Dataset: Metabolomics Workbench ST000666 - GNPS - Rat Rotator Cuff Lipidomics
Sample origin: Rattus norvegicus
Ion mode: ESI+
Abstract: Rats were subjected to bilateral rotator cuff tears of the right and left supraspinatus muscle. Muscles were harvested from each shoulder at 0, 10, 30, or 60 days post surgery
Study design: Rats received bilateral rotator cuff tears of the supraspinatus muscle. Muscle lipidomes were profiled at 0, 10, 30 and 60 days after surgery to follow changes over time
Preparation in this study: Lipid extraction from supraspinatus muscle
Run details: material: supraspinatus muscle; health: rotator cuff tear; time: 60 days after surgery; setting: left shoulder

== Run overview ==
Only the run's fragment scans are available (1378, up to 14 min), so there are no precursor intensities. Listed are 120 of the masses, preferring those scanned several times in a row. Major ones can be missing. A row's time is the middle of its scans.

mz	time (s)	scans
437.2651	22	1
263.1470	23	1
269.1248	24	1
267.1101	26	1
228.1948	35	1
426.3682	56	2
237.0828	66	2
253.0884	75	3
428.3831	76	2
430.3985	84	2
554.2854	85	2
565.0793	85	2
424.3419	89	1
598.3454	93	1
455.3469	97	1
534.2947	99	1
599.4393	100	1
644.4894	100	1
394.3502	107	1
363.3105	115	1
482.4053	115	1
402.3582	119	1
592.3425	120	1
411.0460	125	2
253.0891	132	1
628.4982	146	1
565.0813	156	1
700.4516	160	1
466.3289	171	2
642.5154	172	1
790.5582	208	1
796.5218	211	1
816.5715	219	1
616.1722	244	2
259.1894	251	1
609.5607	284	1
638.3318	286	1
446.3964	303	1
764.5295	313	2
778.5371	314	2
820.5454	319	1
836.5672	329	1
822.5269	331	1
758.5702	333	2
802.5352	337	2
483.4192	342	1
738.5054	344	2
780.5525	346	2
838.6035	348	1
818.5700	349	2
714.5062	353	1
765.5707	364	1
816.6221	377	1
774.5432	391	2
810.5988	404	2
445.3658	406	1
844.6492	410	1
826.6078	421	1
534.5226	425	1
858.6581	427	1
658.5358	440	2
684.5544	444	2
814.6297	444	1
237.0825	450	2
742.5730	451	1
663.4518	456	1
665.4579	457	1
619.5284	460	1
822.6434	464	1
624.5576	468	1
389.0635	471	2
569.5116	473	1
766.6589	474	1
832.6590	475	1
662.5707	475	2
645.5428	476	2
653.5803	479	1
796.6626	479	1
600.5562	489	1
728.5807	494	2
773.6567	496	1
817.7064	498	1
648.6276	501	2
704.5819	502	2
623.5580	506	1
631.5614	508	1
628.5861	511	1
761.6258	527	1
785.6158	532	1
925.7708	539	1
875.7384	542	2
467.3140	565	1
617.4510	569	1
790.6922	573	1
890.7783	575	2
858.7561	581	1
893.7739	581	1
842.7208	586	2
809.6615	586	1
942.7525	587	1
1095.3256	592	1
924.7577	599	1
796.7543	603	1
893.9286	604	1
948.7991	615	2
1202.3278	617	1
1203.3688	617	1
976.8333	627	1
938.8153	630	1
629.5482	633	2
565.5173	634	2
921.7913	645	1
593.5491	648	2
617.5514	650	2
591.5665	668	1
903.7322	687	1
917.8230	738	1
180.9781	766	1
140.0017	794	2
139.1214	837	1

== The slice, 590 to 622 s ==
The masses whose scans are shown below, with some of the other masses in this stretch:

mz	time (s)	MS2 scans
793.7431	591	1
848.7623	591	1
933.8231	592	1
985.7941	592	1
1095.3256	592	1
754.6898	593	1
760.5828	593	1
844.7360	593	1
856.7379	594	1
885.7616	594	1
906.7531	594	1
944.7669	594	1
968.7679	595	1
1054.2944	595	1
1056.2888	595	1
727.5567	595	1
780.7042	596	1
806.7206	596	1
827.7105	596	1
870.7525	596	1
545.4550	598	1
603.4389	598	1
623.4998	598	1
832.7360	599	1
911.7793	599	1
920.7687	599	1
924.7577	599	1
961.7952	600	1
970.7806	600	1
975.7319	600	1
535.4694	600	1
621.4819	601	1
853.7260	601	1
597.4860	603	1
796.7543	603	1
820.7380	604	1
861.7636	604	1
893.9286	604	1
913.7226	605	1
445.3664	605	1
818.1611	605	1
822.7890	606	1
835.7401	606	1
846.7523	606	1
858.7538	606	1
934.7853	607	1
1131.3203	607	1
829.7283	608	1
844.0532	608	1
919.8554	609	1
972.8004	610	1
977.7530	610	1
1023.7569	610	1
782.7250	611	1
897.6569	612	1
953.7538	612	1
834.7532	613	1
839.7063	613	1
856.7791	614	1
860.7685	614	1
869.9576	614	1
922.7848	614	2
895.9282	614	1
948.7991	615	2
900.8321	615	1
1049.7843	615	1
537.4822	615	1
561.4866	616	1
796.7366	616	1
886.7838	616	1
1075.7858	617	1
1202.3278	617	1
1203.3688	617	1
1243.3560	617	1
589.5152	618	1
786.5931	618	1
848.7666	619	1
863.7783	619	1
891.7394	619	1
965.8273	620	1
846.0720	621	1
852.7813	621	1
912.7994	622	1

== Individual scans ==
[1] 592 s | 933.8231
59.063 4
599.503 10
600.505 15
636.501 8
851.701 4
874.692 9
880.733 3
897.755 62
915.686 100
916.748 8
Ion formula probably C62H109O5+.

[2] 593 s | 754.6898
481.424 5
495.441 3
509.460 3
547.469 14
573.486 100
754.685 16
Ion formula C46H92NO6+; adduct and structure open. Much of the strong signal is not assigned to this ion.

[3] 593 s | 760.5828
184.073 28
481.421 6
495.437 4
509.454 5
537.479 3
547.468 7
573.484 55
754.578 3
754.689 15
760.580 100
Level 3: PC 34:1 | C42H82NO8P | [M+H]+.
Peak assignments: 760.580 C42H83NO8P+ (precursor); 509.454 C32H61O4+; 184.073 C5H15NO4P+

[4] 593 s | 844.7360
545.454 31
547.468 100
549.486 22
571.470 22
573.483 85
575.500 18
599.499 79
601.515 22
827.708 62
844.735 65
Level 3: TG 50:4 | C53H94O6 | [M+NH4]+.
Peak assignments: 844.735 C53H98NO6+ (precursor); 827.708 C53H95O6+ (NH3 lost); 571.470 C37H63O4+; 549.486 C35H65O4+; 545.454 C35H61O4+

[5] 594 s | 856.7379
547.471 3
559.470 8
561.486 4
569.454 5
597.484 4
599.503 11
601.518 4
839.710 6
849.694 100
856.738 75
Ion formula C54H98NO6+; adduct and structure open. Much of the strong signal is not assigned to this ion.

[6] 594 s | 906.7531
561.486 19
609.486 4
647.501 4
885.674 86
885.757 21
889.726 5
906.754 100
Lipid: TG 55:8 (C58H96O6, [M+NH4]+).
Peak assignments: 906.754 C58H100NO6+ (precursor); 889.726 C58H97O6+ (NH3 lost); 647.501 C43H67O4+; 609.486 C40H65O4+; 561.486 C36H65O4+

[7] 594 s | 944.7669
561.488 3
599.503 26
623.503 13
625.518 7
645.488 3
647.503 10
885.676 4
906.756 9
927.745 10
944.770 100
Ion formula C61H102NO6+; adduct and structure open. Class: Glycerolipids.
Peak assignments: 944.770 C61H102NO6+ (precursor); 927.745 C61H99O6+ (NH3 lost); 906.756 C58H100NO6+ (C3H2 lost); 647.503 C43H67O4+; 645.488 C43H65O4+; 625.518 C41H69O4+; 623.503 C41H67O4+; 599.503 C39H67O4+; 561.488 C36H65O4+

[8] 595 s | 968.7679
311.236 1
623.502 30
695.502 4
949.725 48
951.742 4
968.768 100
triacylglycerol; TG 60:12; C63H98O6; [M+NH4]+.
Peak assignments: 968.768 C63H102NO6+ (precursor); 951.742 C63H99O6+ (NH3 lost); 695.502 C47H67O4+; 623.502 C41H67O4+

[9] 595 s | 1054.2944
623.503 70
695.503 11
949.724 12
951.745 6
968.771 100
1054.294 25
Likely siloxane background ion. This scan alone may not settle the call.

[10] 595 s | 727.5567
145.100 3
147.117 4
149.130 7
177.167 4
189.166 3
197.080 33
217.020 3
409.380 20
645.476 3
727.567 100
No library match. No confident formula. Small ions: 147.117 C11H15+.

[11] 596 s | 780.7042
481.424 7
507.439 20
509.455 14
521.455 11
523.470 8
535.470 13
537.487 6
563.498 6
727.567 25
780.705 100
Level 3: TG 45:1 | C48H90O6 | [M+NH4]+.
Peak assignments: 780.705 C48H94NO6+ (precursor); 537.487 C34H65O4+; 535.470 C34H63O4+; 523.470 C33H63O4+; 521.455 C33H61O4+; 509.455 C32H61O4+; 507.439 C32H59O4+; 481.424 C30H57O4+

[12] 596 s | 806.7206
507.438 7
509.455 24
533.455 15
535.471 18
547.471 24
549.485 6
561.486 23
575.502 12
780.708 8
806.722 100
Ion formula C50H96NO6+; adduct and structure open.
Peak assignments: 806.722 C50H96NO6+ (precursor); 780.708 C48H94NO6+ (C2H2 lost); 575.502 C37H67O4+; 561.486 C36H65O4+; 549.485 C35H65O4+; 547.471 C35H63O4+; 535.471 C34H63O4+; 533.455 C34H61O4+; 509.455 C32H61O4+; 507.438 C32H59O4+

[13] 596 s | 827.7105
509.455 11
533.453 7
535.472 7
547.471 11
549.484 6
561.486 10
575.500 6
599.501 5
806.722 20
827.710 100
Appears at about the same time as scan 4, and together they fit one molecule, C53H94O6, as [M+NH4]+ there and [M+H]+ here. The ion is then C53H95O6+.
Peak assignments: 827.710 C53H95O6+ (precursor); 599.501 C39H67O4+; 575.500 C37H67O4+; 561.486 C36H65O4+; 547.471 C35H63O4+; 535.472 C34H63O4+; 509.455 C32H61O4+

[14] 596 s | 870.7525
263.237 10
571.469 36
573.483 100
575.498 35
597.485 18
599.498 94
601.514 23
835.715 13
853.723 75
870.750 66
triacylglycerol; TG 52:5; C55H96O6; [M+NH4]+.
Peak assignments: 870.750 C55H100NO6+ (precursor); 835.715 C55H95O5+ (H2O + NH3 lost); 597.485 C39H65O4+; 571.469 C37H63O4+; 263.237 C18H31O+

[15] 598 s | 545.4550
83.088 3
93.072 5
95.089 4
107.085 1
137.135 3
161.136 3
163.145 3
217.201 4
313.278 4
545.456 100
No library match. No confident formula.

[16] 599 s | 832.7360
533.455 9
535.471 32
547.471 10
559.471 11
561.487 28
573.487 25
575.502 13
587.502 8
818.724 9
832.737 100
Ion formula C52H98NO6+; adduct and structure open.
Peak assignments: 832.737 C52H98NO6+ (precursor); 818.724 C51H96NO6+ (CH2 lost); 587.502 C38H67O4+; 575.502 C37H67O4+; 573.487 C37H65O4+; 561.487 C36H65O4+; 559.471 C36H63O4+; 547.471 C35H63O4+; 535.471 C34H63O4+; 533.455 C34H61O4+

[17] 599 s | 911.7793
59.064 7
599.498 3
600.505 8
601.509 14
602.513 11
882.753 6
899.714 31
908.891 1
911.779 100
Ion formula probably C57H103N2O6+. Another ion of the same compound would help confirm this.
Peak assignments: 911.779 C57H103N2O6+ (precursor); 882.753 C56H100NO6+ (CH3N lost); 602.513 C38H68NO4+; 601.509 C38H67NO4+•; 599.498 C34H67N2O6+

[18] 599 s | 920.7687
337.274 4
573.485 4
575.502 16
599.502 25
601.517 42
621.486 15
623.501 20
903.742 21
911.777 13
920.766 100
Lipid: TG 56:8 (C59H98O6, [M+NH4]+). Sum composition; the individual chains are not resolved.
Peak assignments: 920.766 C59H102NO6+ (precursor); 903.742 C59H99O6+ (NH3 lost); 623.501 C41H67O4+; 621.486 C41H65O4+; 601.517 C39H69O4+; 599.502 C39H67O4+; 575.502 C37H67O4+; 573.485 C37H65O4+; 337.274 C21H37O3+

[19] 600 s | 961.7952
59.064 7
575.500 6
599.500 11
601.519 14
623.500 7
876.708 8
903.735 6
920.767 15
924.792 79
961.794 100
Ion formula C61H105N2O6+; adduct and structure open. Another ion of the same compound would help confirm this.

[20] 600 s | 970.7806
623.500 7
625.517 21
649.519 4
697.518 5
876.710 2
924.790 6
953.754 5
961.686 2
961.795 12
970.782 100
[M+NH4]+ of TG 60:11, C63H100O6 (rule-based lipid annotation).
Peak assignments: 970.782 C63H104NO6+ (precursor); 953.754 C63H101O6+ (NH3 lost); 876.710 C56H94NO6+ (C7H10 lost); 697.518 C47H69O4+; 649.519 C43H69O4+; 625.517 C41H69O4+; 623.500 C41H67O4+

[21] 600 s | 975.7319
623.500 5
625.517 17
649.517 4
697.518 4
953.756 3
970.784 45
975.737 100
Comes out with scan 20, and together they fit one molecule, C63H100O6, as [M+NH4]+ there and [M+Na]+ here. The ion is then C63H100NaO6+.

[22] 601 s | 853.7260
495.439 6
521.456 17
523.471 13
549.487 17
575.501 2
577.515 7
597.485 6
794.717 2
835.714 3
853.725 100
Ion formula probably C55H97O6+.
Peak assignments: 853.725 C55H97O6+ (precursor); 835.714 C55H95O5+ (H2O lost); 597.485 C39H65O4+; 575.501 C37H67O4+; 549.487 C35H65O4+; 523.471 C33H63O4+; 521.456 C33H61O4+; 495.439 C31H59O4+

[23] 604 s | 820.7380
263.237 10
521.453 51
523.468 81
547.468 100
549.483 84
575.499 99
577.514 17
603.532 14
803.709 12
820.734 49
Lipid: TG 48:2 (C51H94O6, [M+NH4]+).
Peak assignments: 820.734 C51H98NO6+ (precursor); 803.709 C51H95O6+ (NH3 lost); 603.532 C39H71O4+; 263.237 C18H31O+

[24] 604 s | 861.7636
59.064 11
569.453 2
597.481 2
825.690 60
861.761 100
Ion formula probably C53H101N2O6+. Another ion of the same compound would help confirm this.

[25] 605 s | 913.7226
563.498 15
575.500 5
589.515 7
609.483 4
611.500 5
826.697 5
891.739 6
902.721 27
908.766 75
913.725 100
Ion formula probably C58H98NaO6+.

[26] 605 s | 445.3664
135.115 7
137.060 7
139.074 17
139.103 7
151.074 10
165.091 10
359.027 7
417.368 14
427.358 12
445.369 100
Ion formula probably C29H49O3+.

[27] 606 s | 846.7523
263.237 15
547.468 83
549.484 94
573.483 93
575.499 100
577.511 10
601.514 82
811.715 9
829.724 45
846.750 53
Lipid: TG 50:3 (C53H96O6, [M+NH4]+). Sum composition; the individual chains are not resolved.
Peak assignments: 846.750 C53H100NO6+ (precursor); 829.724 C53H97O6+ (NH3 lost); 811.715 C53H95O5+ (H2O + NH3 lost); 263.237 C18H31O+

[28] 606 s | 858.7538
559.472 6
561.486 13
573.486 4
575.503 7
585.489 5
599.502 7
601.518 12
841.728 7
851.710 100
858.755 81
Ion formula C54H100NO6+; adduct and structure open.

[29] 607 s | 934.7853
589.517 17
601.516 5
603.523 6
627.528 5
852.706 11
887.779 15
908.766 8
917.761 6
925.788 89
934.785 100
Ion formula C60H104NO6+; adduct and structure open.

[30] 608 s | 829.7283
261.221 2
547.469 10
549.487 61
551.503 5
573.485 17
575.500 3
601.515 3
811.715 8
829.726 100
Elutes with scan 27, and together they fit one molecule, C53H96O6, as [M+NH4]+ there and [M+H]+ here. So this ion is probably C53H97O6+.
Peak assignments: 829.726 C53H97O6+ (precursor); 811.715 C53H95O5+ (H2O lost); 575.500 C37H67O4+; 573.485 C37H65O4+; 551.503 C35H67O4+; 549.487 C35H65O4+

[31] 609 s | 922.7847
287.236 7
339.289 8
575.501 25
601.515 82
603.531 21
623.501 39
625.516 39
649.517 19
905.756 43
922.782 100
triacylglycerol; TG 56:7; C59H100O6; [M+NH4]+.
Peak assignments: 922.782 C59H104NO6+ (precursor); 905.756 C59H101O6+ (NH3 lost); 649.517 C43H69O4+; 625.516 C41H69O4+; 623.501 C41H67O4+; 603.531 C39H71O4+; 575.501 C37H67O4+; 339.289 C21H39O3+; 287.236 C20H31O+

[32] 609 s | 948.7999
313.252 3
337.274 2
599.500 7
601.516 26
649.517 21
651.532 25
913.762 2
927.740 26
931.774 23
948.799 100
[M+NH4]+ of TG 58:8, C61H102O6 (rule-based lipid annotation).
Peak assignments: 948.799 C61H106NO6+ (precursor); 931.774 C61H103O6+ (NH3 lost); 913.762 C61H101O5+ (H2O + NH3 lost); 651.532 C43H71O4+; 649.517 C43H69O4+; 601.516 C39H69O4+; 599.500 C39H67O4+; 337.274 C21H37O3+; 313.252 C22H33O+

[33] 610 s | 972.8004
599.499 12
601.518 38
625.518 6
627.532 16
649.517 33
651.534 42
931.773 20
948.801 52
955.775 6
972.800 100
Ion formula C63H106NO6+; adduct and structure open. Class: Glycerolipids.
Peak assignments: 972.800 C63H106NO6+ (precursor); 955.775 C63H103O6+ (NH3 lost); 931.773 C61H103O6+ (C2H3N lost); 651.534 C43H71O4+; 649.517 C43H69O4+; 627.532 C41H71O4+; 625.518 C41H69O4+; 601.518 C39H69O4+

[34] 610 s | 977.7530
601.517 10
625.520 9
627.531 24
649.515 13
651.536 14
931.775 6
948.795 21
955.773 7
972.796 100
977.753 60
Ion formula probably C63H102NaO6+. Much of the strong signal is not assigned to this ion.

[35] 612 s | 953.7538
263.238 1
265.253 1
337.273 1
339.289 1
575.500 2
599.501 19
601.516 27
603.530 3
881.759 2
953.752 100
Comes out with scan 32, and the two masses fit one molecule, C61H102O6, as [M+NH4]+ there and [M+Na]+ here. So this ion is probably C61H102NaO6+.
Peak assignments: 953.752 C61H102NaO6+ (precursor); 603.530 C37H72NaO4+; 263.238 C18H31O+

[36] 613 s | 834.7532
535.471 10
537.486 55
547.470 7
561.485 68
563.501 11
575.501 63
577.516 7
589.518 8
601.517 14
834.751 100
triacylglycerol; TG 49:2; C52H96O6; [M+NH4]+. Only the total of carbons and double bonds is known.
Peak assignments: 834.751 C52H100NO6+ (precursor); 589.518 C38H69O4+; 577.516 C37H69O4+; 575.501 C37H67O4+; 563.501 C36H67O4+; 561.485 C36H65O4+; 547.470 C35H63O4+; 537.486 C34H65O4+; 535.471 C34H63O4+

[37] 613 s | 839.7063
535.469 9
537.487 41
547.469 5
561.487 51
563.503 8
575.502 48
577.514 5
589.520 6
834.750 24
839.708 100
Comes out with scan 36, and the two masses fit one molecule, C52H96O6, as [M+NH4]+ there and [M+Na]+ here. So this ion is probably C52H96NaO6+.
Peak assignments: 839.708 C52H96NaO6+ (precursor); 577.514 C35H70NaO4+; 547.469 C33H64NaO4+

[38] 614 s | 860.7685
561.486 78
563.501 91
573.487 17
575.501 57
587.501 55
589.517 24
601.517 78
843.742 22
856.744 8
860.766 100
[M+NH4]+ of TG 51:3, C54H98O6 (rule-based lipid annotation).
Peak assignments: 860.766 C54H102NO6+ (precursor); 843.742 C54H99O6+ (NH3 lost); 601.517 C39H69O4+; 589.517 C38H69O4+; 587.501 C38H67O4+; 575.501 C37H67O4+; 573.487 C37H65O4+; 563.501 C36H67O4+; 561.486 C36H65O4+

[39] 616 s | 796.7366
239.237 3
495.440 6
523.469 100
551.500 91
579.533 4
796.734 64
triacylglycerol; TG 46:0; C49H94O6; [M+NH4]+.
Peak assignments: 796.734 C49H98NO6+ (precursor); 495.440 C31H59O4+

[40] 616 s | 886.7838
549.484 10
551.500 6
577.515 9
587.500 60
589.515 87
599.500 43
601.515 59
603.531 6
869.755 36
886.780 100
Level 3: TG 53:4 | C56H100O6 | [M+NH4]+.
Peak assignments: 886.780 C56H104NO6+ (precursor); 869.755 C56H101O6+ (NH3 lost); 599.500 C39H67O4+; 551.500 C35H67O4+

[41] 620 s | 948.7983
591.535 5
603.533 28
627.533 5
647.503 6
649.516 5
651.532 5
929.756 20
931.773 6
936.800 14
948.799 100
Ion formula C61H106NO6+; adduct and structure open.
Peak assignments: 948.799 C61H106NO6+ (precursor); 931.773 C61H103O6+ (NH3 lost); 651.532 C43H71O4+; 649.516 C43H69O4+; 647.503 C43H67O4+; 627.533 C41H71O4+; 603.533 C39H71O4+; 591.535 C38H71O4+

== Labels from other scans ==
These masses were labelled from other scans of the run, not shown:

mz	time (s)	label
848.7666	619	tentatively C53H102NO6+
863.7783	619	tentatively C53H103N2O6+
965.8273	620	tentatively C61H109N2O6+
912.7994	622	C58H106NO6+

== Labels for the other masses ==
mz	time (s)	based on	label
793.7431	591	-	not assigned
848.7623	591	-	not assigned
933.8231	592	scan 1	tentatively C62H109O5+
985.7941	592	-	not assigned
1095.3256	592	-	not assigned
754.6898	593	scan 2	probably C46H92NO6+ (the spectrum may be mixed)
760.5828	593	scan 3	PC 34:1, C42H82NO8P [M+H]+
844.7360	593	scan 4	TG 50:4, C53H94O6 [M+NH4]+
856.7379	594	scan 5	probably C54H98NO6+ (the spectrum may be mixed)
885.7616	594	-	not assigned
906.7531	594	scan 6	TG 55:8, C58H96O6 [M+NH4]+
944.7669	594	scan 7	C61H102NO6+
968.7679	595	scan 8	TG 60:12, C63H98O6 [M+NH4]+
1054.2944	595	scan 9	probably a siloxane background ion
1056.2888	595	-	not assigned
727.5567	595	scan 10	not assigned
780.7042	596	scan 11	TG 45:1, C48H90O6 [M+NH4]+
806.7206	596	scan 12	C50H96NO6+
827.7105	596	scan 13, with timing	probably [M+H]+ of the molecule that gives 844.7360 (TG 50:4)
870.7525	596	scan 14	TG 52:5, C55H96O6 [M+NH4]+
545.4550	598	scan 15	not assigned
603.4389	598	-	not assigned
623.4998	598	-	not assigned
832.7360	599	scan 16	C52H98NO6+
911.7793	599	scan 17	tentatively C57H103N2O6+
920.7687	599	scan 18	TG 56:8, C59H98O6 [M+NH4]+
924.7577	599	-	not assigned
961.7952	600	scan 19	probably C61H105N2O6+
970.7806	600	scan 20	TG 60:11, C63H100O6 [M+NH4]+
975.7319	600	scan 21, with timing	probably [M+Na]+ of the molecule that gives 970.7806 (TG 60:11)
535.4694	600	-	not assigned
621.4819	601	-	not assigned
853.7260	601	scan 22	tentatively C55H97O6+
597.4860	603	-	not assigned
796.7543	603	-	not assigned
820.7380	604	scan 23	TG 48:2, C51H94O6 [M+NH4]+
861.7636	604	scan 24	tentatively C53H101N2O6+
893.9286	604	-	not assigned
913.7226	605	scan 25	tentatively C58H98NaO6+
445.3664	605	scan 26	tentatively C29H49O3+
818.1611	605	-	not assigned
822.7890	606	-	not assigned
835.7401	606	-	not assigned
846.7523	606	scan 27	TG 50:3, C53H96O6 [M+NH4]+
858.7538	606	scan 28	probably C54H100NO6+
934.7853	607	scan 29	probably C60H104NO6+
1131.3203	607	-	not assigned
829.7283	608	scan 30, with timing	probably [M+H]+ of the molecule that gives 846.7523 (TG 50:3)
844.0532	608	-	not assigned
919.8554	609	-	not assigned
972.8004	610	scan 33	C63H106NO6+
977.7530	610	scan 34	tentatively C63H102NaO6+ (the spectrum may be mixed)
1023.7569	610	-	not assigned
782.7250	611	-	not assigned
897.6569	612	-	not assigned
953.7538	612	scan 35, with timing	probably [M+Na]+ of the molecule that gives 948.7991 (TG 58:8)
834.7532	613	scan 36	TG 49:2, C52H96O6 [M+NH4]+
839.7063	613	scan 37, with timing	probably [M+Na]+ of the molecule that gives 834.7532 (TG 49:2)
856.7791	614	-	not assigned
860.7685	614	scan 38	TG 51:3, C54H98O6 [M+NH4]+
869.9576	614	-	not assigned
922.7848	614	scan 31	TG 56:7, C59H100O6 [M+NH4]+
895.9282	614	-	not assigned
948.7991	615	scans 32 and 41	TG 58:8, C61H102O6 [M+NH4]+
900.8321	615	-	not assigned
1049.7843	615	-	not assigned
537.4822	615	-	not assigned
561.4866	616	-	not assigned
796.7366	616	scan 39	TG 46:0, C49H94O6 [M+NH4]+
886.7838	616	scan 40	TG 53:4, C56H100O6 [M+NH4]+
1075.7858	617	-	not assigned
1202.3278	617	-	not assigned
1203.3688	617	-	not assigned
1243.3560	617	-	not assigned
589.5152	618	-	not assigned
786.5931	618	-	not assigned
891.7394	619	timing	probably [M+Na]+ of the molecule that gives 886.7838 (TG 53:4)
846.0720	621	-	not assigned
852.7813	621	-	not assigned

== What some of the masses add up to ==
- At 593 s, 2 masses probably come from one molecule, TG 50:4 (C53H94O6): 844.7360 [M+NH4]+ and 827.7105 [M+H]+.
- At 600 s, 2 masses probably come from one molecule, TG 60:11 (C63H100O6): 970.7806 [M+NH4]+ and 975.7319 [M+Na]+.
- At 606 s, 2 masses probably come from one molecule, TG 50:3 (C53H96O6): 846.7523 [M+NH4]+ and 829.7283 [M+H]+.
- At 613 s, 2 masses probably come from one molecule, TG 49:2 (C52H96O6): 834.7532 [M+NH4]+ and 839.7063 [M+Na]+.
- At 615 s, 2 masses probably come from one molecule, TG 58:8 (C61H102O6): 948.7991 [M+NH4]+ and 953.7538 [M+Na]+.
- At 616 s, 2 masses probably come from one molecule, TG 53:4 (C56H100O6): 886.7838 [M+NH4]+ and 891.7394 [M+Na]+.